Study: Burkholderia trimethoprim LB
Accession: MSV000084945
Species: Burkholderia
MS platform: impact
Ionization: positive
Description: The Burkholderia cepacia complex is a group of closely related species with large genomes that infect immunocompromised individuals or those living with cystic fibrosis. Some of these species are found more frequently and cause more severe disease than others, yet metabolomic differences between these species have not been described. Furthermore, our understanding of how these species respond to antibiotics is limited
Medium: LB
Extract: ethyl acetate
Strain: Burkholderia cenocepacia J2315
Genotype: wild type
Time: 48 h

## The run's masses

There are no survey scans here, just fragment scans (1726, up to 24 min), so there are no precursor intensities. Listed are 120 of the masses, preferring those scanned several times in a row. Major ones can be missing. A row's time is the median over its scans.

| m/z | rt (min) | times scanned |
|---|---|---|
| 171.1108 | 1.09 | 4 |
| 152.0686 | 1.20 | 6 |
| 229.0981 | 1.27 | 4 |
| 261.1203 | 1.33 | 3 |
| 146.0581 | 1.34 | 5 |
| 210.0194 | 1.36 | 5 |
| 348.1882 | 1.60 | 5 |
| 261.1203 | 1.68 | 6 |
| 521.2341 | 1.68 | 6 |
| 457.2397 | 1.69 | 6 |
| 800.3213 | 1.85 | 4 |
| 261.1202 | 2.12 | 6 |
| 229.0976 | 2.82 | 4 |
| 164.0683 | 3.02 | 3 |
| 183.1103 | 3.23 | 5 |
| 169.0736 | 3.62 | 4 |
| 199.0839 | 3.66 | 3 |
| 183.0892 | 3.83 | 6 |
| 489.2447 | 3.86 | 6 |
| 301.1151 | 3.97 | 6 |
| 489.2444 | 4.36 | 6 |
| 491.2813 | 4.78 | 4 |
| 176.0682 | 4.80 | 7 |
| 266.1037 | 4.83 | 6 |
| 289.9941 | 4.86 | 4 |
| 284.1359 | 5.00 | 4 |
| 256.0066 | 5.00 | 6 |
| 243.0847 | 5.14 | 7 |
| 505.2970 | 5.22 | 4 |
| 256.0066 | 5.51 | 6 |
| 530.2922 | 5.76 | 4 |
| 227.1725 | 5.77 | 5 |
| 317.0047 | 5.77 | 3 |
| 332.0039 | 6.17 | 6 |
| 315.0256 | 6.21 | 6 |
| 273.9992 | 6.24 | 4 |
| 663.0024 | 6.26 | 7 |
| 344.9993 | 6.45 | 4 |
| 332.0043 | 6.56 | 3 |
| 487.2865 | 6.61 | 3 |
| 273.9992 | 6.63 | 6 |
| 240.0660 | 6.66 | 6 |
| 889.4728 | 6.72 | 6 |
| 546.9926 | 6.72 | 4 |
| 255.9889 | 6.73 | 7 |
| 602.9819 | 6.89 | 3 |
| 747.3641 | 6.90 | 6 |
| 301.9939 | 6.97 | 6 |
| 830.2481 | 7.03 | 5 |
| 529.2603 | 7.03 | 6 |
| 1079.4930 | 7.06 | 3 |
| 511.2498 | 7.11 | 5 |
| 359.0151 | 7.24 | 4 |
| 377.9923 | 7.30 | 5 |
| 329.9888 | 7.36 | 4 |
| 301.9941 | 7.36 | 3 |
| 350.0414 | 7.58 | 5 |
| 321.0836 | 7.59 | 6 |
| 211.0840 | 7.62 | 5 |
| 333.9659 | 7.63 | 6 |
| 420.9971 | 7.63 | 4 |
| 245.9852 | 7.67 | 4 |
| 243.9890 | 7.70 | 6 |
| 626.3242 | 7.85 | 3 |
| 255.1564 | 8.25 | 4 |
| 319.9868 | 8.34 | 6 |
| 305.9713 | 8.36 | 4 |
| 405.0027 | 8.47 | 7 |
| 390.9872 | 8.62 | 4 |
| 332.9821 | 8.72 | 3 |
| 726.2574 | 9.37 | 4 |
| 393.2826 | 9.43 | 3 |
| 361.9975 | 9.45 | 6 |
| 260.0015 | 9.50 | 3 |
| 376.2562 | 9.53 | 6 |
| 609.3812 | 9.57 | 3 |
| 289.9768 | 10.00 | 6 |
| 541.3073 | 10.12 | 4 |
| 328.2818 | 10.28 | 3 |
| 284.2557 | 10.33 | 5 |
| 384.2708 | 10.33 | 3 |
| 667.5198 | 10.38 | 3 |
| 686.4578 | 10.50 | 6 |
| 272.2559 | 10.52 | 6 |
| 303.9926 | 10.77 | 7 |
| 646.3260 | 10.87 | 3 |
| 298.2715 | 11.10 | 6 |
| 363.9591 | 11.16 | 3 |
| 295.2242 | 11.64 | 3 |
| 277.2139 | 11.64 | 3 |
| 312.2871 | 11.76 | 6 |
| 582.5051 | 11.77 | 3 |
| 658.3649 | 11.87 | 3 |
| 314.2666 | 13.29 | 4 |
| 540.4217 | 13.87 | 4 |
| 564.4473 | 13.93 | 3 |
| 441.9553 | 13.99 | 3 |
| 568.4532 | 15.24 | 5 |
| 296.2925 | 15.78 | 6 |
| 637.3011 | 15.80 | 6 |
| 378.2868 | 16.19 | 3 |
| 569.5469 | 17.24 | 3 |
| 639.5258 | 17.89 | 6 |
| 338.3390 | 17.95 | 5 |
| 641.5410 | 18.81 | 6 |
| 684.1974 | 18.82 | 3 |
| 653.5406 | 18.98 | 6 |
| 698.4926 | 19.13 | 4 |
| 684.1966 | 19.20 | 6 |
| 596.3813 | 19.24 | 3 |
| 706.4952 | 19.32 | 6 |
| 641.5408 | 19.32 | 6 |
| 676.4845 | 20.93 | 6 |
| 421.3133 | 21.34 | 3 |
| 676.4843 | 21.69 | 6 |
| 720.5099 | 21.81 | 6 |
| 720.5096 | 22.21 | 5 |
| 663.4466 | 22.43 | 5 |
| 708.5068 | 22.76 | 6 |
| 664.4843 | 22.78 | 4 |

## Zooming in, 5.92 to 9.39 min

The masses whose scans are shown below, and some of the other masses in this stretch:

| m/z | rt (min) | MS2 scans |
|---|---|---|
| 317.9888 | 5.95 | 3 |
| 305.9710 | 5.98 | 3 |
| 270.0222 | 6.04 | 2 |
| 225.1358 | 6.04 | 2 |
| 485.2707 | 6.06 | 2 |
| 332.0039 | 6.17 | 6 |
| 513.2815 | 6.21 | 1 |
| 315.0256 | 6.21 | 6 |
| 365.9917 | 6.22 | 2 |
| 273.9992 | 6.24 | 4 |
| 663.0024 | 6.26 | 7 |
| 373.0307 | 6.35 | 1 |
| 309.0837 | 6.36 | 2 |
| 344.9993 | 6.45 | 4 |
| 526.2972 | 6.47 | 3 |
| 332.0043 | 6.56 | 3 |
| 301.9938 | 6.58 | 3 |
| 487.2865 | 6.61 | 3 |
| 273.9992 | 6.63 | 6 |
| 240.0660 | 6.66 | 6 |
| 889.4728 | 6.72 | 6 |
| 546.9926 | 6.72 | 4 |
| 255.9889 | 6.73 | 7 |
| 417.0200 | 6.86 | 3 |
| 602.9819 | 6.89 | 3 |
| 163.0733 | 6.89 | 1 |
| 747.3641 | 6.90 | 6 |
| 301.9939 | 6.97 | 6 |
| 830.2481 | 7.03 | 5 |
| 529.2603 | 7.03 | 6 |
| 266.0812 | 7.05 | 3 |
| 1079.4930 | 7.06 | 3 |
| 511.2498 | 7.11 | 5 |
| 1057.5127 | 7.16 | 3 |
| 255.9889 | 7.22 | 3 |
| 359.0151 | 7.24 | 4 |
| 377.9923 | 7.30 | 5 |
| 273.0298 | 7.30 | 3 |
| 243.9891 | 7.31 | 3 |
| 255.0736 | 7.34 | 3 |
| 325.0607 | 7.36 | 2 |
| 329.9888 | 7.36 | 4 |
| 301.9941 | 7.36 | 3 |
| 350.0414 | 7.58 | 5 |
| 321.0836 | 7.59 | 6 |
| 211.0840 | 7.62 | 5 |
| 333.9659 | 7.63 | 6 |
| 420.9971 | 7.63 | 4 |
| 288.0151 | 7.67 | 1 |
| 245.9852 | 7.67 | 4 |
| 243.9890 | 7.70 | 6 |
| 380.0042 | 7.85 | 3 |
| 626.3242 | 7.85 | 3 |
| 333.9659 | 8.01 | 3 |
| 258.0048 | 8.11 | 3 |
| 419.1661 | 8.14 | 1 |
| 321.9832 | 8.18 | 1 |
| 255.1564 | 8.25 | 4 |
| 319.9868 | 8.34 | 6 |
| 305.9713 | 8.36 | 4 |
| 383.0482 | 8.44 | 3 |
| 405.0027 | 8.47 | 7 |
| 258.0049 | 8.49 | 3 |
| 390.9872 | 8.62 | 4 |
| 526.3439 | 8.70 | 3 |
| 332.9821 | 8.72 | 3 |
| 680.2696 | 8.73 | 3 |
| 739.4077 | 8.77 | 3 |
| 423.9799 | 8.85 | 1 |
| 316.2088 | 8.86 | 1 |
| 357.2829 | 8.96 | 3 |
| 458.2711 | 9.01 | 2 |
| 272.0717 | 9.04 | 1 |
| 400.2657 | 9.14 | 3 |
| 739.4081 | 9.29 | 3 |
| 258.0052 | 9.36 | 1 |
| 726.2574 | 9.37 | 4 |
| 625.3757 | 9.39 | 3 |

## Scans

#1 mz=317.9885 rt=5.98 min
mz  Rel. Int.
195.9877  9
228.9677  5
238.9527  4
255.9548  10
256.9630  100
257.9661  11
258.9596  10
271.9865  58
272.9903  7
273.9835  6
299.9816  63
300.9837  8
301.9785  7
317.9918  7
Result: Reads as inorganic or metal-containing ion. (p = 0.80)

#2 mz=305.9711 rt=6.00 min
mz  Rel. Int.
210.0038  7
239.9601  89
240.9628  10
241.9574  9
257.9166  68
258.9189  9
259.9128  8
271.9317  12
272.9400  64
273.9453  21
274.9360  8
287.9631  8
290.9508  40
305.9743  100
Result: Reads as inorganic or metal-containing ion. (p = 0.80)

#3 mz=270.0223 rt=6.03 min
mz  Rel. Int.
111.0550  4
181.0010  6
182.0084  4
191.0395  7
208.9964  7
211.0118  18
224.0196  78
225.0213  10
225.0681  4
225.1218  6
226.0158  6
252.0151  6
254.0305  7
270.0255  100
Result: Candidate ion formulas, none certain: C11H12NO3S2+, score 0.79. The first would be C11H11NO3S2 as [M+H]+. If C11H12NO3S2+: fragments: 252.0151 C11H10NO2S2+, 224.0196 C10H10NOS2+, 182.0084 C8H8NS2+. Losses from the precursor: CH2O2 to 224.0196.

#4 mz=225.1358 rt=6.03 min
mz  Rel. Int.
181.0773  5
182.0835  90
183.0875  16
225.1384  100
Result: Tentatively 1-butyl-9H-pyrido[3,4-b]indole, CCCCc1nccc2c1[nH]c1ccccc12 or a related isomer (C15H16N2, [M+H]+). (p = 0.51).
Assigned peaks:
- 225.1384 C15H17N2+ (precursor)
- 182.0835 C12H10N2+•

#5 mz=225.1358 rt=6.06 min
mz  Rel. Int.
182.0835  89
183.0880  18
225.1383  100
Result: Ion C15H17N2+, likely [M+H]+ of C15H16N2; structure open. A better scan would help confirm this. (p = 0.90).
Assigned peaks:
- 225.1383 C15H17N2+ (precursor)
- 182.0835 C12H10N2+•

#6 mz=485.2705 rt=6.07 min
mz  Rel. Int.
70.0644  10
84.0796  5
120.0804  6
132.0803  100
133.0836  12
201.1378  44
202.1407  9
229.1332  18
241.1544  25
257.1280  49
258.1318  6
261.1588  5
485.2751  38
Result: Ion formula C26H37N4O5+; adduct and structure open. (p = 0.92). Likely class: Carboxylic acids and derivatives.
Assigned peaks:
- 485.2751 C26H37N4O5+ (precursor)
- 261.1588 C15H21N2O2+
- 257.1280 C15H17N2O2+
- 241.1544 C12H21N2O3+
- 229.1332 C14H17N2O+
- 201.1378 C13H17N2+
- 132.0803 C9H10N+
- 120.0804 C8H10N+
- 70.0644 C4H8N+

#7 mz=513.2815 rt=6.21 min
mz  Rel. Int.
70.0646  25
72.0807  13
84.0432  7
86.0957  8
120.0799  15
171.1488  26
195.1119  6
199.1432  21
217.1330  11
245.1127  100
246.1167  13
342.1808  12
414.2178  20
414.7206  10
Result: By mass alone: 171.1488 C9H19N2O+, 120.0799 C8H10N+, 86.0957 C5H12N+, 72.0807 C4H10N+, 70.0646 C4H8N+. Possible markers: 120.0799 (phenylalanine immonium), 70.0646 (proline immonium).

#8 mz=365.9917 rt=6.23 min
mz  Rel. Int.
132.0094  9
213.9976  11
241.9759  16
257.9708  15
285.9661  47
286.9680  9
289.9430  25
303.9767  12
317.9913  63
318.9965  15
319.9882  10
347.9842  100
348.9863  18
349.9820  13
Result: Reads as inorganic or metal-containing ion. (p = 0.80)

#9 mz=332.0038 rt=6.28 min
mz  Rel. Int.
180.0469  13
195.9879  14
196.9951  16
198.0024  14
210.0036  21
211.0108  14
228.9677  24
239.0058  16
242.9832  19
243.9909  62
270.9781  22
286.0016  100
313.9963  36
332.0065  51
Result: Candidate ion formulas, none certain: C11H10NO9S+, score 0.31. Losses from the precursor: H2O to 313.9963.

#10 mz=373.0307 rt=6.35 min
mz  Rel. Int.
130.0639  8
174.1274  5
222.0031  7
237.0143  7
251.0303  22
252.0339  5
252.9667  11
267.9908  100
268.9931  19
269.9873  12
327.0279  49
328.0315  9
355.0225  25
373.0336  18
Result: Candidate ion formulas, none certain: C13H13N2O9S+, score 0.86. The first would be C13H12N2O9S as [M+H]+. If C13H13N2O9S+: assigned ions: 355.0225 C13H11N2O8S+, 327.0279 C12H11N2O7S+, 267.9908 C10H6NO6S+, 251.0303 C10H7N2O6+, 237.0143 C9H5N2O6+, 130.0639 C9H8N+. Losses from the precursor: H2O to 355.0225, CH2O2 to 327.0279.

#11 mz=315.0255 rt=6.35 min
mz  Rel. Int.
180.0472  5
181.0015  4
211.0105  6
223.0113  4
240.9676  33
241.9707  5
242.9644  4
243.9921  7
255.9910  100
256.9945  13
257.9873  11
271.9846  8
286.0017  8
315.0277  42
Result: Candidate ion formulas, none certain: C11H11N2O7S+, score 0.66. The first would be C11H10N2O7S as [M+H]+. If C11H11N2O7S+: fragments: 286.0017 C10H8NO7S+, 271.9846 C9H6NO7S+, 255.9910 C9H6NO6S+, 180.0472 C9H10NOS+.

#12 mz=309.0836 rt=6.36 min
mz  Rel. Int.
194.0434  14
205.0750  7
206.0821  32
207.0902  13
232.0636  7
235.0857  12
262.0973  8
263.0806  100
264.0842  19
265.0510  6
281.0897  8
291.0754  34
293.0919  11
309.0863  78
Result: Likely Flazin, O=C(O)c1cc2c([nH]c3ccccc32)c(-c2ccc(CO)o2)n1 (C17H12N2O4, [M+H]+). (p = 0.79). Likely class: Harmala alkaloids.
Assigned peaks:
- 309.0863 C17H13N2O4+ (precursor)
- 291.0754 C17H11N2O3+
- 263.0806 C16H11N2O2+
- 235.0857 C15H11N2O+
- 205.0750 C14H9N2+
- 194.0434 C9H8NO4+
Candidates for C17H12N2O4 [M+H]+, with the chance of each:
- Flazin, O=C(O)c1cc2c([nH]c3ccccc32)c(-c2ccc(CO)o2)n1 79%
- other 21%

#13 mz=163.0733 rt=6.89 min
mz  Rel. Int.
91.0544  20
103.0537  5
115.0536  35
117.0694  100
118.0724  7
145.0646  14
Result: Ion C10H11O2+, likely [M+H]+ of C10H10O2; structure open. (p = 0.97).
Assigned peaks:
- 145.0646 C10H9O+
- 117.0694 C9H9+
- 115.0536 C9H7+
- 103.0537 C8H7+
- 91.0544 C7H7+

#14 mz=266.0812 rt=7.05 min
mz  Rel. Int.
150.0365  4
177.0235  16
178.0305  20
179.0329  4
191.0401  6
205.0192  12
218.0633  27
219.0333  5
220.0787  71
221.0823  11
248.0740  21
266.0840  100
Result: Ion C13H16NO3S+, likely [M+H]+ of C13H15NO3S; structure open. (p = 0.75).
Assigned peaks:
- 266.0840 C13H16NO3S+ (precursor)
- 248.0740 C13H14NO2S+
- 220.0787 C12H14NOS+
- 218.0633 C12H12NOS+
- 205.0192 C10H7NO2S+•
- 177.0235 C9H7NOS+•
- 150.0365 C8H8NS+
Candidates for C13H15NO3S [M+H]+, with the chance of each:
- 3-Methyl-2-(3-oxo-1,2-benzothiazol-2(3H)-yl)pentanoic acid, CCC(C)C(C(=O)O)n1sc2ccccc2c1=O 14%
- other 86%

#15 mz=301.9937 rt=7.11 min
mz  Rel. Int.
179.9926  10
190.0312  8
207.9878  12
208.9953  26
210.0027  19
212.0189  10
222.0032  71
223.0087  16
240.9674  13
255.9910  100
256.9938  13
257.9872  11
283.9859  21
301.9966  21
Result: Ion C11H12NO3S3+, likely [M+H]+ of C11H11NO3S3; structure open. (p = 0.98).
Assigned peaks:
- 301.9966 C11H12NO3S3+ (precursor)
- 283.9859 C11H10NO2S3+
- 255.9910 C10H10NOS3+
- 240.9674 C9H7NOS3+•
- 222.0032 C10H8NOS2+
- 212.0189 C9H10NOS2+
- 208.9953 C9H7NOS2+•
- 207.9878 C9H6NOS2+
- 190.0312 C10H8NOS+
- 179.9926 C8H6NS2+

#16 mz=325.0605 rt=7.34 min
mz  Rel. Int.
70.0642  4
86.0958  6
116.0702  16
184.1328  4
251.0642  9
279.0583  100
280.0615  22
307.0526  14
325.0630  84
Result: Ion C17H13N2O3S+, likely [M+H]+ of C17H12N2O3S; structure open. (p = 0.94).
Assigned peaks:
- 325.0630 C17H13N2O3S+ (precursor)
- 307.0526 C17H11N2O2S+
- 279.0583 C16H11N2OS+
- 251.0642 C15H11N2S+

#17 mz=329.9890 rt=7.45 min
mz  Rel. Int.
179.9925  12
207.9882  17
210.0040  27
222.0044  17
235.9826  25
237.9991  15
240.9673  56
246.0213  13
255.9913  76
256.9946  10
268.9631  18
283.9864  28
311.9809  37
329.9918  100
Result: Ion formula probably C12H12NO4S3+. (p = 0.69).
Assigned peaks:
- 329.9918 C12H12NO4S3+ (precursor)
- 311.9809 C12H10NO3S3+
- 283.9864 C11H10NO2S3+
- 268.9631 C10H7NO2S3+•
- 255.9913 C10H10NOS3+
- 246.0213 C12H8NO3S+
- 240.9673 C9H7NOS3+•
- 237.9991 C10H8NO2S2+
- 235.9826 C10H6NO2S2+
- 222.0044 C10H8NOS2+
- 210.0040 C9H8NOS2+
- 207.9882 C9H6NOS2+
- 179.9925 C8H6NS2+

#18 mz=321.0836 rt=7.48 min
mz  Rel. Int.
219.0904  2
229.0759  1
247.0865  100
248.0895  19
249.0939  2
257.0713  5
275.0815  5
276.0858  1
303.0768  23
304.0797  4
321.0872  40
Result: Ion C18H13N2O4+, likely [M+H]+ of C18H12N2O4; structure open. (p = 0.73).
Assigned peaks:
- 321.0872 C18H13N2O4+ (precursor)
- 303.0768 C18H11N2O3+
- 275.0815 C17H11N2O2+
- 257.0713 C17H9N2O+
- 247.0865 C16H11N2O+

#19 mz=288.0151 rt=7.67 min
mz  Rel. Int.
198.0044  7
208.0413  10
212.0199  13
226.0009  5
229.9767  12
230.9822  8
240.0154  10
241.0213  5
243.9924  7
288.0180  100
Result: Ion C11H14NO2S3+, likely [M+H]+ of C11H13NO2S3; structure open. (p = 0.93).
Assigned peaks:
- 288.0180 C11H14NO2S3+ (precursor)
- 243.9924 C9H10NOS3+
- 241.0213 C10H11NO2S2+•
- 229.9767 C8H8NOS3+
- 212.0199 C9H10NOS2+
- 208.0413 C10H10NO2S+
- 198.0044 C8H8NOS2+

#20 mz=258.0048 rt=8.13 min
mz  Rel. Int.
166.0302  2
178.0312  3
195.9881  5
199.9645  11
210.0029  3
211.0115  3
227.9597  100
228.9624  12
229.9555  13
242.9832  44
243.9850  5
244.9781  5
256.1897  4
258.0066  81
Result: Ion C10H12NOS3+, likely [M+H]+ of C10H11NOS3; structure open. (p = 0.97). Likely class: Benzothiazoles.
Assigned peaks:
- 258.0066 C10H12NOS3+ (precursor)
- 242.9832 C9H9NOS3+•
- 227.9597 C8H6NOS3+
- 199.9645 C7H6NS3+
- 195.9881 C8H6NOS2+
Candidates for C10H11NOS3 [M+H]+, with the chance of each:
- CSc1cc(O)c(SC)c2sc(C)nc12 (in silico) 9%
- COc1cc(SC)c2nc(SC)sc2c1 (in silico) 9%
- other 82%

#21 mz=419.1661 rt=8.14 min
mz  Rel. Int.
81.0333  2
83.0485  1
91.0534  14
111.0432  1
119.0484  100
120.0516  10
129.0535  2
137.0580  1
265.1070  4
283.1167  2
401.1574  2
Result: Ion formula C22H27O8+; adduct and structure open. (p = 0.96). Likely class: Benzene and substituted derivatives.
Assigned peaks:
- 265.1070 C14H17O5+
- 119.0484 C8H7O+
- 91.0534 C7H7+
Candidates for C22H26O8 [M+H]+, with the chance of each:
- Cc1ccc(C(=O)OCC(O)C(O)C(O)C(O)COC(=O)c2ccc(C)cc2)cc1 (in silico) 14%
- other 86%

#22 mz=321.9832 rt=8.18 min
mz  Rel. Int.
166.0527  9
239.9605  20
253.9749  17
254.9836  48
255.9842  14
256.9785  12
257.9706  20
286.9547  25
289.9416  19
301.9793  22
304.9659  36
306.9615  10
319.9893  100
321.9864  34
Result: Reads as inorganic or metal-containing ion. (p = 0.65)

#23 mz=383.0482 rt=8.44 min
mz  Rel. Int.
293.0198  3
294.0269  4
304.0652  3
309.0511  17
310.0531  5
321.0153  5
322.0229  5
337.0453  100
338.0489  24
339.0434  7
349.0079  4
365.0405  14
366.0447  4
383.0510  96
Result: Losses from the precursor: H2O to 365.0405, CH2O2 to 337.0453, C2H2O3 to 309.0511.

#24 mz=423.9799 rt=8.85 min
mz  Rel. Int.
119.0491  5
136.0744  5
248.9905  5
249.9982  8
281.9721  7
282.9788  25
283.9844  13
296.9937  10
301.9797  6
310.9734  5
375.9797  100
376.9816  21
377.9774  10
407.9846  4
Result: Reads as inorganic or metal-containing ion. (p = 0.80)

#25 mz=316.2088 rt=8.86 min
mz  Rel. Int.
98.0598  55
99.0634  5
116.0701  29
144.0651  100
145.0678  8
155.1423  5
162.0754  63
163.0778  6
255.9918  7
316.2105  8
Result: Neutral formula C16H29NO5 ([M+H]+); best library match aminoadipic-acid-C10:0, SMILES CCCCCCCCCC(=O)NC(CCCC(=O)O)C(=O)O.
Assigned peaks:
- 316.2105 C16H30NO5+ (precursor)
- 162.0754 C6H12NO4+ (*NC(CCCC(=O)O)C(=O)O)
- 155.1423 C10H19O+ (*C(=O)CCCCCCCCC)
- 144.0651 C6H10NO3+
- 116.0701 C5H10NO2+
- 98.0598 C5H8NO+

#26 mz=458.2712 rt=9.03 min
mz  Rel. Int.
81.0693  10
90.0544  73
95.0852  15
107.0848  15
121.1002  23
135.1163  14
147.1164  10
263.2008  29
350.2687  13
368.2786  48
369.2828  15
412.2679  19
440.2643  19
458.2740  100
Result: Ion C23H40NO8+, likely [M+H]+ of C23H39NO8; structure open. (p = 0.85).
Assigned peaks:
- 458.2740 C23H40NO8+ (precursor)
- 440.2643 C23H38NO7+
- 412.2679 C22H38NO6+
- 368.2786 C21H38NO4+
- 350.2687 C21H36NO3+
- 263.2008 C17H27O2+
- 147.1164 C11H15+
- 135.1163 C10H15+
- 121.1002 C9H13+
- 107.0848 C8H11+
- 95.0852 C7H11+
- 90.0544 C3H8NO2+
- 81.0693 C6H9+

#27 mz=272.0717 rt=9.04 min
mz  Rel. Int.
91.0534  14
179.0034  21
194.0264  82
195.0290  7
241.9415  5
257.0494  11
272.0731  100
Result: Ion C15H14NO2S+, likely [M+H]+ of C15H13NO2S; structure open. (p = 0.95).
Assigned peaks:
- 272.0731 C15H14NO2S+ (precursor)
- 257.0494 C14H11NO2S+•
- 194.0264 C9H8NO2S+
- 179.0034 C8H5NO2S+•
- 91.0534 C7H7+
Candidates for C15H13NO2S [M+H]+, with the chance of each:
- metiazinic acid, CN1c2ccccc2Sc2ccc(CC(=O)O)cc21 17%
- 2-benzyl-6-methyl-1-oxo-1,2-benzothiazol-3-one, Cc1ccc2c(c1)S(=O)N(Cc1ccccc1)C2=O 4%
- 6-methylsulfanyl-2-phenyl-4H-1,4-benzoxazin-3-one, CSc1ccc2c(c1)NC(=O)C(c1ccccc1)O2 3%
- other 76%

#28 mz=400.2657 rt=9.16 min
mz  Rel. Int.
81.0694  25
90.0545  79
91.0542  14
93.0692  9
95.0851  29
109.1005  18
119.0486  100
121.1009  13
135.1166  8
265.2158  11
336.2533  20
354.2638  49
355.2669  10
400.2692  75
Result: Ion C21H38NO6+, likely [M+H]+ of C21H37NO6; structure open. (p = 0.80).
Assigned peaks:
- 400.2692 C21H38NO6+ (precursor)
- 354.2638 C20H36NO4+
- 336.2533 C20H34NO3+
- 265.2158 C17H29O2+
- 135.1166 C10H15+
- 121.1009 C9H13+
- 119.0486 C8H7O+
- 109.1005 C8H13+
- 95.0851 C7H11+
- 93.0692 C7H9+
- 91.0542 C7H7+
- 90.0545 C3H8NO2+
- 81.0694 C6H9+

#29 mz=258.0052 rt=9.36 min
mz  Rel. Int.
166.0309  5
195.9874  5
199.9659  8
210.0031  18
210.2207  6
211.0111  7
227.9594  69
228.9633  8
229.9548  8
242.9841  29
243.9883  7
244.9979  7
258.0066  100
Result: Ion C10H12NOS3+, likely [M+H]+ of C10H11NOS3; structure open. (p = 0.96). Likely class: Benzothiazoles.
Assigned peaks:
- 258.0066 C10H12NOS3+ (precursor)
- 242.9841 C9H9NOS3+•
- 227.9594 C8H6NOS3+
- 211.0111 C9H9NOS2+•
- 210.0031 C9H8NOS2+
- 199.9659 C7H6NS3+
- 195.9874 C8H6NOS2+
- 166.0309 C8H8NOS+
Candidates for C10H11NOS3 [M+H]+, with the chance of each:
- CSc1cc(O)c(SC)c2sc(C)nc12 (in silico) 9%
- COc1cc(SC)c2nc(SC)sc2c1 (in silico) 9%
- other 82%

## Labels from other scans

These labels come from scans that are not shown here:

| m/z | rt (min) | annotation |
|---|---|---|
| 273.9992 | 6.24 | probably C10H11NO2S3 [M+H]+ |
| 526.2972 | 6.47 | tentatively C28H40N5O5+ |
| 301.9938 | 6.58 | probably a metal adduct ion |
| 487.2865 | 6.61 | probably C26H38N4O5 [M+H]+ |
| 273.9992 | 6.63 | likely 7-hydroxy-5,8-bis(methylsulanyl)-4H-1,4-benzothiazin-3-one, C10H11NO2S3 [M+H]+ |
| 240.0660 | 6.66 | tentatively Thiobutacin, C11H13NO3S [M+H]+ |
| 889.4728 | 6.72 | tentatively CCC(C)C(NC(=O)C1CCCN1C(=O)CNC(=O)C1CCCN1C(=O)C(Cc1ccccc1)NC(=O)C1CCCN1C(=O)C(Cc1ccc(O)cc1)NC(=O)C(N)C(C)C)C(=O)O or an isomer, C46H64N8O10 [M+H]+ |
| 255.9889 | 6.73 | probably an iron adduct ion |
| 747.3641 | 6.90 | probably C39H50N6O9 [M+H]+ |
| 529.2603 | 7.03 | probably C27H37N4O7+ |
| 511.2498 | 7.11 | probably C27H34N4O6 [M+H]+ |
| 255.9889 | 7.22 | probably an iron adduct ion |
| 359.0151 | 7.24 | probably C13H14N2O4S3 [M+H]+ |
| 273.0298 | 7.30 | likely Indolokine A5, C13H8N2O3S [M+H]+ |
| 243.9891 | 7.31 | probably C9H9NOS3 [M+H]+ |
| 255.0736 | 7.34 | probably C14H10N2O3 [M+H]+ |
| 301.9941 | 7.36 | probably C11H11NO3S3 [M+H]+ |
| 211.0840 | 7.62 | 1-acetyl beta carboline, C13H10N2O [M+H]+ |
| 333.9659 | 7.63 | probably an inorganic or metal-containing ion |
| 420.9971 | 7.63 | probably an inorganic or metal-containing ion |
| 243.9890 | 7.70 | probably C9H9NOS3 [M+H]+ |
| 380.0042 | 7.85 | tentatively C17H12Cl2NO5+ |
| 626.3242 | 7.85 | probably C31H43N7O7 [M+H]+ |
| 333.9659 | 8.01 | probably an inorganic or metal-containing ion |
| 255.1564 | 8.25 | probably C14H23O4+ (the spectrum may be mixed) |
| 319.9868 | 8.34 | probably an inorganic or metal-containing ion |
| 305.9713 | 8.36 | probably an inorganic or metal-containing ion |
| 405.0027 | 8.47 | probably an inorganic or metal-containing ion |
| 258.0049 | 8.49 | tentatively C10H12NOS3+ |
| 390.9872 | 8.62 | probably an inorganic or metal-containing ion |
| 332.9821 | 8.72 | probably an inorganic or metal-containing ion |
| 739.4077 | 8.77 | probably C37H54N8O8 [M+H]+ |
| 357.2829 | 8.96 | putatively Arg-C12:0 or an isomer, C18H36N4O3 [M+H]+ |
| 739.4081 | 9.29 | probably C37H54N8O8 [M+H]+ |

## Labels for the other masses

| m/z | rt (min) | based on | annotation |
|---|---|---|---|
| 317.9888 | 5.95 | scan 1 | probably an inorganic or metal-containing ion |
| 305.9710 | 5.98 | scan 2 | probably an inorganic or metal-containing ion |
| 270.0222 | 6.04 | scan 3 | no label |
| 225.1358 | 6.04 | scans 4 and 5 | tentatively 1-butyl-9H-pyrido[3,4-b]indole or an isomer, C15H16N2 [M+H]+ |
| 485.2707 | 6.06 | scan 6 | C26H37N4O5+ |
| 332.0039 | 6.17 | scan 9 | no label |
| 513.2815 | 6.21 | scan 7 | no label |
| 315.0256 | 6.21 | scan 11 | no label |
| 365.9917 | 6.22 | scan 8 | probably an inorganic or metal-containing ion |
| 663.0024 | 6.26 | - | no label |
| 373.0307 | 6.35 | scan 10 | no label |
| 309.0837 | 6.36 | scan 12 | likely Flazin, C17H12N2O4 [M+H]+ |
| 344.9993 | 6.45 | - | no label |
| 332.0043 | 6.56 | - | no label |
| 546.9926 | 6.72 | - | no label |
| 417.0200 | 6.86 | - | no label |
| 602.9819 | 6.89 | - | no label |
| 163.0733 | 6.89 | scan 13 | probably C10H10O2 [M+H]+ |
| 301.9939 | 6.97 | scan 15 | probably C11H11NO3S3 [M+H]+ |
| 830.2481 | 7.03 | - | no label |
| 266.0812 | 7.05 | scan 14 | probably C13H15NO3S [M+H]+ |
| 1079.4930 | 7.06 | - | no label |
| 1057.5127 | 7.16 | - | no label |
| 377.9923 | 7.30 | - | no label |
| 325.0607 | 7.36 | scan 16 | probably C17H12N2O3S [M+H]+ |
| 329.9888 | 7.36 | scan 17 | tentatively C12H12NO4S3+ |
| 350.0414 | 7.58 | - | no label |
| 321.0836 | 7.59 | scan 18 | probably C18H12N2O4 [M+H]+ |
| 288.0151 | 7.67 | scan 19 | probably C11H13NO2S3 [M+H]+ |
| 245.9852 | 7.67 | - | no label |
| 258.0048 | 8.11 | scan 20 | probably C10H11NOS3 [M+H]+ |
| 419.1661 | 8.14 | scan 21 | C22H27O8+ |
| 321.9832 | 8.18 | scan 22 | probably an inorganic or metal-containing ion |
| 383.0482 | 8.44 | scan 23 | no label |
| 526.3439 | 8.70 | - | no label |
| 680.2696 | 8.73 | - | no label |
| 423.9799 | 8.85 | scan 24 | probably an inorganic or metal-containing ion |
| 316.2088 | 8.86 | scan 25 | putatively aminoadipic-acid-C10:0, C16H29NO5 [M+H]+ |
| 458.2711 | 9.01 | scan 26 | probably C23H39NO8 [M+H]+ |
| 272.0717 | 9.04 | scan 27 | probably C15H13NO2S [M+H]+ |
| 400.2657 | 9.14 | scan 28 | probably C21H37NO6 [M+H]+ |
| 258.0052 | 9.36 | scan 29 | probably C10H11NOS3 [M+H]+ |
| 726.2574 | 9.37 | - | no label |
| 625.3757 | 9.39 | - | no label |